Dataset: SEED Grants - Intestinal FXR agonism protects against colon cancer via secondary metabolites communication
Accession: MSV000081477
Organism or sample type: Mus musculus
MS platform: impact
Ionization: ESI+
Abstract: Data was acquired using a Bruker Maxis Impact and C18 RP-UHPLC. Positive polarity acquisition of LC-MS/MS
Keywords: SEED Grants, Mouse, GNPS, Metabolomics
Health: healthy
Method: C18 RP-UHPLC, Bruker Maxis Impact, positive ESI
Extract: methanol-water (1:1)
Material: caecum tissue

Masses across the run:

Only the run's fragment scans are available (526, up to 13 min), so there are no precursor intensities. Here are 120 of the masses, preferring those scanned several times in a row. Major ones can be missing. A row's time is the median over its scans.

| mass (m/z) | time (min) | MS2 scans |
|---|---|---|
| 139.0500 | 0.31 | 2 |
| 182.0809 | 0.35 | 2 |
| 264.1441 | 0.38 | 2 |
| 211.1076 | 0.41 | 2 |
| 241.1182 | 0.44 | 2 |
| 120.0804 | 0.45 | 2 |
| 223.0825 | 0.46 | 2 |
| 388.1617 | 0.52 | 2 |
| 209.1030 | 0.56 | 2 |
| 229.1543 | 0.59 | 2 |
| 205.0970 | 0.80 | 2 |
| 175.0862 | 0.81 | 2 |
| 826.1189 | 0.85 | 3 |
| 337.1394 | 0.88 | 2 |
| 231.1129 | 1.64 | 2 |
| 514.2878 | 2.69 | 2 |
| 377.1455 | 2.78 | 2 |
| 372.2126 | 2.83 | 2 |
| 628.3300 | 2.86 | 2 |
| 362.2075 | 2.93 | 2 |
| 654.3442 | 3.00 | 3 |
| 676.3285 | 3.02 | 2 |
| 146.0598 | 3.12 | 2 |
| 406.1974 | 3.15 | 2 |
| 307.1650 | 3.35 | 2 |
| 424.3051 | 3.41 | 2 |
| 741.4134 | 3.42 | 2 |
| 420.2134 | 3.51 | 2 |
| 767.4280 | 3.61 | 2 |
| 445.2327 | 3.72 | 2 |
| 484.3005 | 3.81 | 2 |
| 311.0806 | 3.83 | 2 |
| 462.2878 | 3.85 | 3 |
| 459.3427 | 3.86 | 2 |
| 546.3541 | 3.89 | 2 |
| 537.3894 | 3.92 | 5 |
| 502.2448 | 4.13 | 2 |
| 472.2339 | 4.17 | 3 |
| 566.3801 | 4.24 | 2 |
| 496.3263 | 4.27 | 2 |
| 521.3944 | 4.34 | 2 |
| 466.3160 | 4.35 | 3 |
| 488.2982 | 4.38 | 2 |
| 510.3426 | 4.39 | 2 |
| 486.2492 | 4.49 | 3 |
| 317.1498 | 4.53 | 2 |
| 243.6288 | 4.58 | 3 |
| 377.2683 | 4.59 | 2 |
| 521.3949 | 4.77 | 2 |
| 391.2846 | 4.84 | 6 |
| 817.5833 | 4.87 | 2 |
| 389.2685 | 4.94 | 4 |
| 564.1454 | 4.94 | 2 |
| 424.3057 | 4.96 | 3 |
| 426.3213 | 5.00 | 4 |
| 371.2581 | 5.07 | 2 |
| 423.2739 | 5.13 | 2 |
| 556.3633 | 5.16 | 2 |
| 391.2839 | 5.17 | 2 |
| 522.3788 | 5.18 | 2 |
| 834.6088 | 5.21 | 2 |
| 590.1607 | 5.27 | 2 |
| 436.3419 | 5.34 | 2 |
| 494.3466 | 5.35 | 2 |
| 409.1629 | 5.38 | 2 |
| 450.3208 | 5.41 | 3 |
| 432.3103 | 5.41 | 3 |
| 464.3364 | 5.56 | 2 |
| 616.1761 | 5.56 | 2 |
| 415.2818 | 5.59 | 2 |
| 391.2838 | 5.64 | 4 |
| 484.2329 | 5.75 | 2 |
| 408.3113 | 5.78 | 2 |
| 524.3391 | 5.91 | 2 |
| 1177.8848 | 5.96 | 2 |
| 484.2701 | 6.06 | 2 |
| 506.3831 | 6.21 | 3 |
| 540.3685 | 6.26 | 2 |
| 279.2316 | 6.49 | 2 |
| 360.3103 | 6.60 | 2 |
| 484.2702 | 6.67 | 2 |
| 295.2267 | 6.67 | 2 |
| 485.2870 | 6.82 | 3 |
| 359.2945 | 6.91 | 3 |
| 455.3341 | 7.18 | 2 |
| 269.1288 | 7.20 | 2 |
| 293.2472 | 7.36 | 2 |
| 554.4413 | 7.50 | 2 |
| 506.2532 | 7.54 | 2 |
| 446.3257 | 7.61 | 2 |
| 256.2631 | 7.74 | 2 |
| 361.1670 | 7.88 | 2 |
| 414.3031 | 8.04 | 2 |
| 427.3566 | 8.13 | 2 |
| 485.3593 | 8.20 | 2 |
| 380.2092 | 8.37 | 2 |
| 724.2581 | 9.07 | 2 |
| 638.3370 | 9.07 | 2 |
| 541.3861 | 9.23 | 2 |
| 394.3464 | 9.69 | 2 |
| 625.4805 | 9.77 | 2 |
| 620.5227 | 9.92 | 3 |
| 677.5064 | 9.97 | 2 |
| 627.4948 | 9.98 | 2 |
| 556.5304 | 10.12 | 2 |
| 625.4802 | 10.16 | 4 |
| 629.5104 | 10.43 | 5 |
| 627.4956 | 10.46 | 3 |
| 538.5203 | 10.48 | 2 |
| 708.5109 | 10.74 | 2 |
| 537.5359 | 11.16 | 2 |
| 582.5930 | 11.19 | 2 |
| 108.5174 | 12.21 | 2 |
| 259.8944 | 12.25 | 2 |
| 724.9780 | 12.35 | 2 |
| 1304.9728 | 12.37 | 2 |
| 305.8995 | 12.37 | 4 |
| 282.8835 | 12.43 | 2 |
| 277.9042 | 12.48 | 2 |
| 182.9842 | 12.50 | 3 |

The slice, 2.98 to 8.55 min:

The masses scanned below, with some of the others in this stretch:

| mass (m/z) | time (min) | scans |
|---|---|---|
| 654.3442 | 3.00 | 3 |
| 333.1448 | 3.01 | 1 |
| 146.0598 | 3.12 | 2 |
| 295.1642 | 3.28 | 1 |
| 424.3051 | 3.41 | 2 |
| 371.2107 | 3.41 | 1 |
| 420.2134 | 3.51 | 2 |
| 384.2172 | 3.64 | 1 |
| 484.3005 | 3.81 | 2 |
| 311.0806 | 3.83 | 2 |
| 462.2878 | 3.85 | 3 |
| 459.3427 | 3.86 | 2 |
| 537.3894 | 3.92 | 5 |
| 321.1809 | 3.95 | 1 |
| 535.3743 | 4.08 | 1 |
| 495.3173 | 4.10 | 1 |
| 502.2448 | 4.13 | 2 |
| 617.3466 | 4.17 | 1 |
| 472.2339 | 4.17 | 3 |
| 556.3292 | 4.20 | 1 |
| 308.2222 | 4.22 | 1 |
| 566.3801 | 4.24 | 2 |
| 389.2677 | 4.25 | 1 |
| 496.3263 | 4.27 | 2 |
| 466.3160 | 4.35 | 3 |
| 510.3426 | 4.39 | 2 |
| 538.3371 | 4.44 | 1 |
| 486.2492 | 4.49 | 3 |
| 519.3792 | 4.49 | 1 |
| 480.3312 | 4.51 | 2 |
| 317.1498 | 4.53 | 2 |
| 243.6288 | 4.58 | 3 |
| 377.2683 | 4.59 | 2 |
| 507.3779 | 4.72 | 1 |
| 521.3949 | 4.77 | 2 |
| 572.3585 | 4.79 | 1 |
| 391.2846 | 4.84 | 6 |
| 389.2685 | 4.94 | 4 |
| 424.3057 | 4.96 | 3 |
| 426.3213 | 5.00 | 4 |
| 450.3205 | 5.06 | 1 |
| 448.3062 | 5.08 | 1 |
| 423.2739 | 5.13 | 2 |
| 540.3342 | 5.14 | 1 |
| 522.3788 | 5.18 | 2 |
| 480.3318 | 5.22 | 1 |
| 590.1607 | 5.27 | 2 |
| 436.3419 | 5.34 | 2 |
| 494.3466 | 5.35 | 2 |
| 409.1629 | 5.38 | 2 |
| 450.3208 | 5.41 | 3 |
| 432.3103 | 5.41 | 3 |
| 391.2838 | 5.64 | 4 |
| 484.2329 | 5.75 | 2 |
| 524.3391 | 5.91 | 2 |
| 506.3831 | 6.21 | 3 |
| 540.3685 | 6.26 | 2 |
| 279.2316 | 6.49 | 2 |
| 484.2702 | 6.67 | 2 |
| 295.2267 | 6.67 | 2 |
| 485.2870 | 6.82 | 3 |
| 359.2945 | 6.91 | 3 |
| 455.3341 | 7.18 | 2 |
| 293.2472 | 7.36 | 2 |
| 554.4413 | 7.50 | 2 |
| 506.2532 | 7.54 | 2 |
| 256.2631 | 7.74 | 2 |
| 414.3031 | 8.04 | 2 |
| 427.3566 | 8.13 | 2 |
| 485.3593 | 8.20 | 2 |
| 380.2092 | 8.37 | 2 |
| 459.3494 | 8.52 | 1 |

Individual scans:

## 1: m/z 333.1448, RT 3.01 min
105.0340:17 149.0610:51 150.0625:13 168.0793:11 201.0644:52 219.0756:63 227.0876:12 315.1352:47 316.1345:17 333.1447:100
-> Tentative composition C17H21N2O5+. This spectrum alone may not be enough to confirm it.

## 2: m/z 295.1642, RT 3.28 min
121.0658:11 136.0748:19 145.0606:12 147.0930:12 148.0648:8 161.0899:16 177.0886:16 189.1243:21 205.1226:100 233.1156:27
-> Likely formula C15H22N2O4 ([M+H]+, ion C15H23N2O4+). A better scan would help confirm this.
Peak assignments:
  136.0748 C8H10NO+
  145.0606 C5H9N2O3+
  205.1226 C13H17O2+
  233.1156 C14H17O3+

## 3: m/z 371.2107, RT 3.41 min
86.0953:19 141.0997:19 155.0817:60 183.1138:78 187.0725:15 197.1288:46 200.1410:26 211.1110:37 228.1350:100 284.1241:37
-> No confident formula. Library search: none.

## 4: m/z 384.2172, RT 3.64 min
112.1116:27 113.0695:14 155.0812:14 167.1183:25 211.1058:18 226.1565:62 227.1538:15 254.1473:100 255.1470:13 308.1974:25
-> By mass alone: 167.1183 C9H15N2O+, 155.0812 C7H11N2O2+, 112.1116 C7H14N+. No confident formula. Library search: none.

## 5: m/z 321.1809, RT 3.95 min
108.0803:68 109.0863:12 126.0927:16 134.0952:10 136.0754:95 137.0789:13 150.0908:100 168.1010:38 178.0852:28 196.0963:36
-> Likely formula C17H24N2O4 ([M+H]+, ion C17H25N2O4+).
Peak assignments:
  108.0803 C7H10N+
  134.0952 C9H12N+
  136.0754 C8H10NO+
  150.0908 C9H12NO+
  168.1010 C9H14NO2+
  178.0852 C10H12NO2+
  196.0963 C10H14NO3+

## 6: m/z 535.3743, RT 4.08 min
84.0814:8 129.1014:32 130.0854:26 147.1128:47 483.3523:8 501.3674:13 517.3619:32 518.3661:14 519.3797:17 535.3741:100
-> Likely formula C30H50N2O6 ([M+H]+, ion C30H51N2O6+).
Peak assignments:
  84.0814 C5H10N+
  129.1014 C6H13N2O+
  130.0854 C6H12NO2+
  147.1128 C6H15N2O2+
  483.3523 C27H49NO6+•
  517.3619 C30H49N2O5+

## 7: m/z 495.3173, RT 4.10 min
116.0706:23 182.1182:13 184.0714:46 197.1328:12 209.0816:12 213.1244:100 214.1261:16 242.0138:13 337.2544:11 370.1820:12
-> By mass alone: 116.0706 C5H10NO2+. No confident formula. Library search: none.

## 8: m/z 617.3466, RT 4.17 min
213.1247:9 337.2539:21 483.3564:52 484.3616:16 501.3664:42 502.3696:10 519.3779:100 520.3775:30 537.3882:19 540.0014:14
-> Likely formula C30H52N2O9S ([M+H]+, ion C30H53N2O9S+). Likely class: Steroids and steroid derivatives.
Chance of each structure for C30H52N2O9S [M+H]+:
  11% CC(CCC(=O)NC(CCCCN)C(=O)O)C1CCC2C3C(O)CC4CC(OS(=O)(=O)O)CCC4(C)C3CC(O)C12C (in silico)
  89% not listed
Peak assignments:
  337.2539 C21H37OS+
  483.3564 C27H49NO6+•
  519.3779 C30H51N2O5+
  537.3882 C30H53N2O6+

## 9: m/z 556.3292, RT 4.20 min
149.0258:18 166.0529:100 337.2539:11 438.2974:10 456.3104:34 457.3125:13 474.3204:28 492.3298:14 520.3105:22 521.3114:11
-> Likely formula C29H49NO7S ([M+H]+, ion C29H50NO7S+). Likely class: Steroids and steroid derivatives.
Chance of each structure for C29H49NO7S [M+H]+:
  18% CC(CCC(=O)NC(CCS(C)=O)C(=O)O)C1CCC2C3C(O)C(O)C4CC(O)CCC4(C)C3CCC12C (in silico)
  82% not listed
Peak assignments:
  149.0258 C5H9O3S+
  166.0529 C5H12NO3S+
  337.2539 C21H37OS+
  456.3104 C28H42NO4+
  474.3204 C28H44NO5+
  492.3298 C28H46NO6+
  520.3105 C29H46NO5S+

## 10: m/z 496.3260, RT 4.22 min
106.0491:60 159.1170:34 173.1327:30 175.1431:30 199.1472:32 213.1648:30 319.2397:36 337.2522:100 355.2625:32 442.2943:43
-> The ion is C27H46NO7+. Likely class: Steroids and steroid derivatives.
Peak assignments:
  106.0491 C3H8NO3+
  159.1170 C12H15+
  173.1327 C13H17+
  199.1472 C15H19+
  337.2522 C24H33O+
  355.2625 C24H35O2+
  442.2943 C27H40NO4+

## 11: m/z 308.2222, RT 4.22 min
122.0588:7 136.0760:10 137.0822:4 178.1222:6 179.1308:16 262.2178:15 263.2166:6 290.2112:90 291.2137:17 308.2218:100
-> Likely formula C18H29NO3 ([M+H]+, ion C18H30NO3+). Likely class: Pyridines and derivatives.
Peak assignments:
  136.0760 C8H10NO+
  178.1222 C11H16NO+
  179.1308 C11H17NO+•
  290.2112 C18H28NO2+
  308.2218 C18H30NO3+ precursor

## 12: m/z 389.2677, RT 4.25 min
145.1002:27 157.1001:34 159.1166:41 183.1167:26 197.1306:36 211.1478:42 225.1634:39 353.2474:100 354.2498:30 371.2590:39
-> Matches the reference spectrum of 3alpha,6beta,7beta,12alpha-Tetrahydroxy-5beta-cholan-24-oic Acid. Formula C24H40O6, ion [M+H-2H2O]+, structure C1CC(C(C)CCC(=O)O)C2(C)C(O)CC3C(C(O)C(O)C4CC(O)CCC43C)C12. Alternative with the same formula: 1beta-Hydroxycholic acid (CC(CCC(=O)O)C1CCC2C3C(O)CC4CC(O)CC(O)C4(C)C3CC(O)C12C).
Peak assignments:
  145.1002 C11H13+
  157.1001 C12H13+
  159.1166 C12H15+
  183.1167 C14H15+
  211.1478 C16H19+
  225.1634 C17H21+
  353.2474 C24H33O2+
  371.2590 C24H35O3+

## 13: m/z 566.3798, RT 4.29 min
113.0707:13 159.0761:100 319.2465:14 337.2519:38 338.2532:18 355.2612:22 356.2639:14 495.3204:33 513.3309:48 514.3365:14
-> Likely formula C30H51N3O7 ([M+H]+, ion C30H52N3O7+). Likely class: Steroids and steroid derivatives.
Peak assignments:
  113.0707 C5H9N2O+
  159.0761 C6H11N2O3+
  319.2465 C17H35O5+
  495.3204 C30H43N2O4+
  513.3309 C30H45N2O5+

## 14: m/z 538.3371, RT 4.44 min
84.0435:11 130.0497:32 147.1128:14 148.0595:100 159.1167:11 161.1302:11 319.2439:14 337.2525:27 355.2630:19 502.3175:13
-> Likely formula C29H47NO8 ([M+H]+, ion C29H48NO8+). Likely class: Steroids and steroid derivatives.
Peak assignments:
  84.0435 C4H6NO+
  130.0497 C5H8NO3+
  148.0595 C5H10NO4+
  159.1167 C12H15+
  355.2630 C24H35O2+
  502.3175 C29H44NO6+

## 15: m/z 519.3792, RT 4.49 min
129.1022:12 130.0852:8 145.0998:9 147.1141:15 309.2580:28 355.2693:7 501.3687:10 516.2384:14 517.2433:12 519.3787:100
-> The ion is C30H51N2O5+. Likely class: Steroids and steroid derivatives.
Chance of each structure:
  7% CC(CCC(=O)NC(CCCCN)C(=O)O)C12CCC3C4C(O)CC5CC(O)CCC5(C)C4CCC31C2 as [M+H]+
  4% CC(CCC(=O)NCCCCC(N)C(=O)O)C1CCC2C3CCC4CC(O)CCC4(C)C3CC(=O)C12C as [M+H]+ (in silico)
  3% Lys-bMCA, CC(CCC(=O)NC(CCCCN)C(=O)O)C1CCC2C3C(O)C(O)C4CC(O)CCC4(C)C3CCC12C as [M+H-H2O]+ (in silico)
  86% not listed
Peak assignments:
  129.1022 C6H13N2O+
  130.0852 C6H12NO2+
  309.2580 C23H33+
  501.3687 C30H49N2O4+
  519.3787 C30H51N2O5+ precursor

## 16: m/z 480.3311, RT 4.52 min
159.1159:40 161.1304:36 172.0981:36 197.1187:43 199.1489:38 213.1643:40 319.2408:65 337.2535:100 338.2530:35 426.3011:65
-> Ala-CA, CC(NC(=O)CCC(C)C1CCC2C3C(O)CC4CC(O)CCC4(C)C3CC(O)C12C)C(=O)O or a close isomer (C27H45NO6, [M+H]+). Likely class: Steroids and steroid derivatives.
Chance of each structure for C27H45NO6 [M+H]+:
  21% Ala-CA, CC(NC(=O)CCC(C)C1CCC2C3C(O)CC4CC(O)CCC4(C)C3CC(O)C12C)C(=O)O
  9% CC(CCC(=O)NCCC(=O)O)C1CCC2C3C(O)CC4CC(O)CCC4(C)C3CC(O)C12C
  4% Cholylsarcosine, CC(CCC(=O)N(C)CC(=O)O)C1CCC2C3C(O)CC4CC(O)CCC4(C)C3CC(O)C12C
  66% not listed
Peak assignments:
  159.1159 C12H15+
  197.1187 C14H15N+•
  213.1643 C16H21+
  319.2408 C24H31+
  337.2535 C24H33O+
  338.2530 C16H36NO6+
  426.3011 C27H40NO3+

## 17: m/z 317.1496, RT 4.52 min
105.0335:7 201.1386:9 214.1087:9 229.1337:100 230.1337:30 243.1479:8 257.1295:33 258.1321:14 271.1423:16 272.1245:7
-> Likely formula C17H20N2O4 ([M+H]+, ion C17H21N2O4+).
Peak assignments:
  105.0335 C7H5O+
  201.1386 C13H17N2+
  229.1337 C14H17N2O+
  243.1479 C15H19N2O+
  271.1423 C16H19N2O2+

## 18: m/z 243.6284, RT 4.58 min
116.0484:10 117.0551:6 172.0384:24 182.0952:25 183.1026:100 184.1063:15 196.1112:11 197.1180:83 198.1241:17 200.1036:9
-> No confident formula. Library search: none.

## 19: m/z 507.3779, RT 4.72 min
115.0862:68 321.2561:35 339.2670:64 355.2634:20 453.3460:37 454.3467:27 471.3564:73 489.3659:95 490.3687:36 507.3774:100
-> Likely formula C29H50N2O5 ([M+H]+, ion C29H51N2O5+). Likely class: Steroids and steroid derivatives.
Chance of each structure for C29H50N2O5 [M+H]+:
  5% CC(CCC(=O)NC(CCCN)C(=O)O)C1CCC2C3C(O)CC4CCCCC4(C)C3CC(O)C12C (in silico)
  5% Ornithine-DCA, CC(CCC(=O)NC(CCCN)C(=O)O)C1CCC2C3CCC4CC(O)CCC4(C)C3CC(O)C12C (in silico)
  3% CC(CCC(=O)NCCCC(N)C(=O)O)C1CCC2C3CCC4CC(O)CCC4(C)C3CC(O)C12C (in silico)
  87% not listed
Peak assignments:
  115.0862 C5H11N2O+
  453.3460 C29H45N2O2+
  471.3564 C29H47N2O3+
  489.3659 C29H49N2O4+
  507.3774 C29H51N2O5+ precursor

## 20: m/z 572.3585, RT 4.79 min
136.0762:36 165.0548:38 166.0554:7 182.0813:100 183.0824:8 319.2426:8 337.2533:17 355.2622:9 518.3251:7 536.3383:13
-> Tyr-CA, CC(CCC(=O)NC(Cc1ccc(O)cc1)C(=O)O)C1CCC2C3C(O)CC4CC(O)CCC4(C)C3CC(O)C12C or a close isomer (C33H49NO7, [M+H]+). Likely class: Steroids and steroid derivatives.
Chance of each structure for C33H49NO7 [M+H]+:
  40% Tyr-CA, CC(CCC(=O)NC(Cc1ccc(O)cc1)C(=O)O)C1CCC2C3C(O)CC4CC(O)CCC4(C)C3CC(O)C12C
  3% CC(CCC(=O)NC(Cc1ccc(O)cc1)C(=O)O)C1C(O)CC2C3C(O)CC4CC(O)CCC4(C)C3CCC21C (in silico)
  57% not listed
Peak assignments:
  136.0762 C8H10NO+
  165.0548 C9H9O3+
  182.0813 C9H12NO3+
  319.2426 C24H31+
  337.2533 C24H33O+
  355.2622 C24H35O2+
  518.3251 C33H44NO4+
  536.3383 C33H46NO5+

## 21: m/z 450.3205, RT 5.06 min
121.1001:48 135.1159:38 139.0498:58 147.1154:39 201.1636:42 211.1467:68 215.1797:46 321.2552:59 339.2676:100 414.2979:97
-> Formula C26H43NO5, ion [M+H]+. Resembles glycodeoxycholic acid (CC(CCC(=O)NCC(=O)O)C1CCC2C3CCC4CC(O)CCC4(C)C3CC(O)C12C) but not peak for peak; possibly an isomer. The isomer Glycoursodeoxycholic acid (CC(CCC(=O)NCC(=O)O)C1CCC2C3C(O)CC4CC(O)CCC4(C)C3CCC12C) fits about as well.
Peak assignments:
  121.1001 C9H13+
  135.1159 C10H15+
  201.1636 C15H21+
  211.1467 C16H19+
  215.1797 C16H23+
  339.2676 C24H35O+
  414.2979 C26H40NO3+

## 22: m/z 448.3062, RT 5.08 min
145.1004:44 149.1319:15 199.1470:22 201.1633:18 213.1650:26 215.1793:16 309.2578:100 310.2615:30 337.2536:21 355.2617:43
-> The ion is C26H42NO5+. Likely class: Steroids and steroid derivatives.
Peak assignments:
  145.1004 C11H13+
  149.1319 C11H17+
  199.1470 C15H19+
  201.1633 C15H21+
  215.1793 C16H23+
  309.2578 C23H33+
  337.2536 C24H33O+
  355.2617 C24H35O2+

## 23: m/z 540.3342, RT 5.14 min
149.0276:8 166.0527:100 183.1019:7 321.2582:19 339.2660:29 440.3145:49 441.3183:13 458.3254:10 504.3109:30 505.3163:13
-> Likely formula C29H49NO6S ([M+H]+, ion C29H50NO6S+). Likely class: Steroids and steroid derivatives.
Chance of each structure for C29H49NO6S [M+H]+:
  19% CC(CCC(=O)NC(CCS(C)=O)C(=O)O)C1CCC2C3CCC4CC(O)CCC4(C)C3CC(O)C12C (in silico)
  81% not listed
Peak assignments:
  166.0527 C5H12NO3S+
  183.1019 C10H15O3+
  339.2660 C24H35O+
  440.3145 C28H42NO3+
  458.3254 C28H44NO4+
  504.3109 C29H46NO4S+

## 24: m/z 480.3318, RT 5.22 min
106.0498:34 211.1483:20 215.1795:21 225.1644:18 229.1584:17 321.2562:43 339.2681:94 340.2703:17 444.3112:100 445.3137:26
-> Likely formula C27H45NO6 ([M+H]+, ion C27H46NO6+). Likely class: Steroids and steroid derivatives.
Peak assignments:
  106.0498 C3H8NO3+
  211.1483 C16H19+
  215.1795 C16H23+
  225.1644 C17H21+
  229.1584 C16H21O+
  321.2562 C24H33+
  339.2681 C24H35O+
  444.3112 C27H42NO4+

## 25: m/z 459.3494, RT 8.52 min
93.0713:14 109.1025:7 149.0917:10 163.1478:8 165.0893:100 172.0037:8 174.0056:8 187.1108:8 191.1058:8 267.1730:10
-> By mass alone: 163.1478 C12H19+, 149.0917 C5H13N2O3+. No confident formula. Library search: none.

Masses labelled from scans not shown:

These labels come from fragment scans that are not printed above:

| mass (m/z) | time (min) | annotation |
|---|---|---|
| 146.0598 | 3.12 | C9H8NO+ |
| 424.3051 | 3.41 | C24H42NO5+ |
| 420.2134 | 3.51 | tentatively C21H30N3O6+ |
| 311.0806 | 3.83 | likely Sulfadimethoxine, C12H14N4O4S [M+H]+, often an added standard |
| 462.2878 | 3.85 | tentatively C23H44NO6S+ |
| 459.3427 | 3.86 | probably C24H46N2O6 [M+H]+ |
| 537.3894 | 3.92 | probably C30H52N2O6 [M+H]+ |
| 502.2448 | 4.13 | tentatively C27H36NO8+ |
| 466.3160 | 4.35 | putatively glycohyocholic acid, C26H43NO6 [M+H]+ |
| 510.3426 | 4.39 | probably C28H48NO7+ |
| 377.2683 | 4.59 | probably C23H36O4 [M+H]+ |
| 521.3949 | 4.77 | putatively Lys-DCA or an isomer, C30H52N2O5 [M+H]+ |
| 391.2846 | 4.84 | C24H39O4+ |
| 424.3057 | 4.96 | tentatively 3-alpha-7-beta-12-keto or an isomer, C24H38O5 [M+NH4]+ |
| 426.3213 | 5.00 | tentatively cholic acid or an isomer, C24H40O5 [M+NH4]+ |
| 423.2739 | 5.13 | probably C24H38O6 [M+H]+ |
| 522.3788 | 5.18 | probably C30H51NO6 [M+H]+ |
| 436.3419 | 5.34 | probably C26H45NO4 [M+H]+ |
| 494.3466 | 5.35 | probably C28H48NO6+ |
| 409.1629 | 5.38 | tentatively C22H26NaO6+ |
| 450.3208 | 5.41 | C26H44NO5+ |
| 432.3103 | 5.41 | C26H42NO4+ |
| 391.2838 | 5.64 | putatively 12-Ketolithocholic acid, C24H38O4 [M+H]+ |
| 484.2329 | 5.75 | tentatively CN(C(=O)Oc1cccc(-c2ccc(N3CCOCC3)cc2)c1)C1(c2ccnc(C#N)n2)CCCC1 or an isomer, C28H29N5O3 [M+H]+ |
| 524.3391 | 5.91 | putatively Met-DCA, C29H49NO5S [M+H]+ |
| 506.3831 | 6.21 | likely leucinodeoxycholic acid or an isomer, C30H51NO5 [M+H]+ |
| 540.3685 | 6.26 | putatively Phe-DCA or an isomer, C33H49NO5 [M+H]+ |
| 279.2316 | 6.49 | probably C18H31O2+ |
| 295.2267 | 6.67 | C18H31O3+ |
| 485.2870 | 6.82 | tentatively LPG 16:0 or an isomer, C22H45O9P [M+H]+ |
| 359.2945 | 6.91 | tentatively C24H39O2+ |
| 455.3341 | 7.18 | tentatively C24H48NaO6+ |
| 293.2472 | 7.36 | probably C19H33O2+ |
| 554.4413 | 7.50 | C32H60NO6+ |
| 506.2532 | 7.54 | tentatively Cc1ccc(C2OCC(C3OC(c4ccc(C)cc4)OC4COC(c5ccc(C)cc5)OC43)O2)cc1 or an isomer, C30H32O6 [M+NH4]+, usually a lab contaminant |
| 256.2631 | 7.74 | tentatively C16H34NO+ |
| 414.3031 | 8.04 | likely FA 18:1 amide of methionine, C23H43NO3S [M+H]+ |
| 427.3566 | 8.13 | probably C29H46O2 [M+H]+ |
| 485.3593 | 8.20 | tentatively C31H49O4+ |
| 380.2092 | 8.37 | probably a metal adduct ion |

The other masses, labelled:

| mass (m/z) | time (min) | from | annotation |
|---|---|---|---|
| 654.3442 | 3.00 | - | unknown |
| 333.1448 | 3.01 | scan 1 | tentatively C17H21N2O5+ |
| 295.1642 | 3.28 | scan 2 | probably C15H22N2O4 [M+H]+ |
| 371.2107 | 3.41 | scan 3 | unknown |
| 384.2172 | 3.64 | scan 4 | unknown |
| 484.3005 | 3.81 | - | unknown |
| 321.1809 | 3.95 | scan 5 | probably C17H24N2O4 [M+H]+ |
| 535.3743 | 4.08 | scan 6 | probably C30H50N2O6 [M+H]+ |
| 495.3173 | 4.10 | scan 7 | unknown |
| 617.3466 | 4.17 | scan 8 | probably C30H52N2O9S [M+H]+ |
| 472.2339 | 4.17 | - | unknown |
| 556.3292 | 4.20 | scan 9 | probably C29H49NO7S [M+H]+ |
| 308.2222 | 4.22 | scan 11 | probably C18H29NO3 [M+H]+ |
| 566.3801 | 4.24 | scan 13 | probably C30H51N3O7 [M+H]+ |
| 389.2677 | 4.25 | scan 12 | putatively 3alpha,6beta,7beta,12alpha-Tetrahydroxy-5beta-cholan-24-oic Acid or an isomer, C24H40O6 [M+H-2H2O]+ |
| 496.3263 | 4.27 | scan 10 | C27H46NO7+ |
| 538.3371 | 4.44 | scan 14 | probably C29H47NO8 [M+H]+ |
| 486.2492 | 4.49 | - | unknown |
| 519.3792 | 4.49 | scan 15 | C30H51N2O5+ |
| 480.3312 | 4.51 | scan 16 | Ala-CA or an isomer, C27H45NO6 [M+H]+ |
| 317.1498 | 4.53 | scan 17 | probably C17H20N2O4 [M+H]+ |
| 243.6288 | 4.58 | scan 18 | unknown |
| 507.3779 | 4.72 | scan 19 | probably C29H50N2O5 [M+H]+ |
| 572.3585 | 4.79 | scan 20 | Tyr-CA or an isomer, C33H49NO7 [M+H]+ |
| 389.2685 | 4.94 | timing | probably [M+H-H2O]+ of the molecule that gives 424.3057 (tentatively 3-alpha-7-beta-12-keto or an isomer) |
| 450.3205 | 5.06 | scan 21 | tentatively glycodeoxycholic acid or an isomer, C26H43NO5 [M+H]+ |
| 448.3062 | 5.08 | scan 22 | C26H42NO5+ |
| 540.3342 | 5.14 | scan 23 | probably C29H49NO6S [M+H]+ |
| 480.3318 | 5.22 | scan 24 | probably C27H45NO6 [M+H]+ |
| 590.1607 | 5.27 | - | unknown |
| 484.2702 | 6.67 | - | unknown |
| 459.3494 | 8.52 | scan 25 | unknown |

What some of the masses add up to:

- At 4.96 min, 2 masses probably come from one molecule, tentatively 3-alpha-7-beta-12-keto or an isomer (C24H38O5): 424.3057 [M+NH4]+ and 389.2685 [M+H-H2O]+.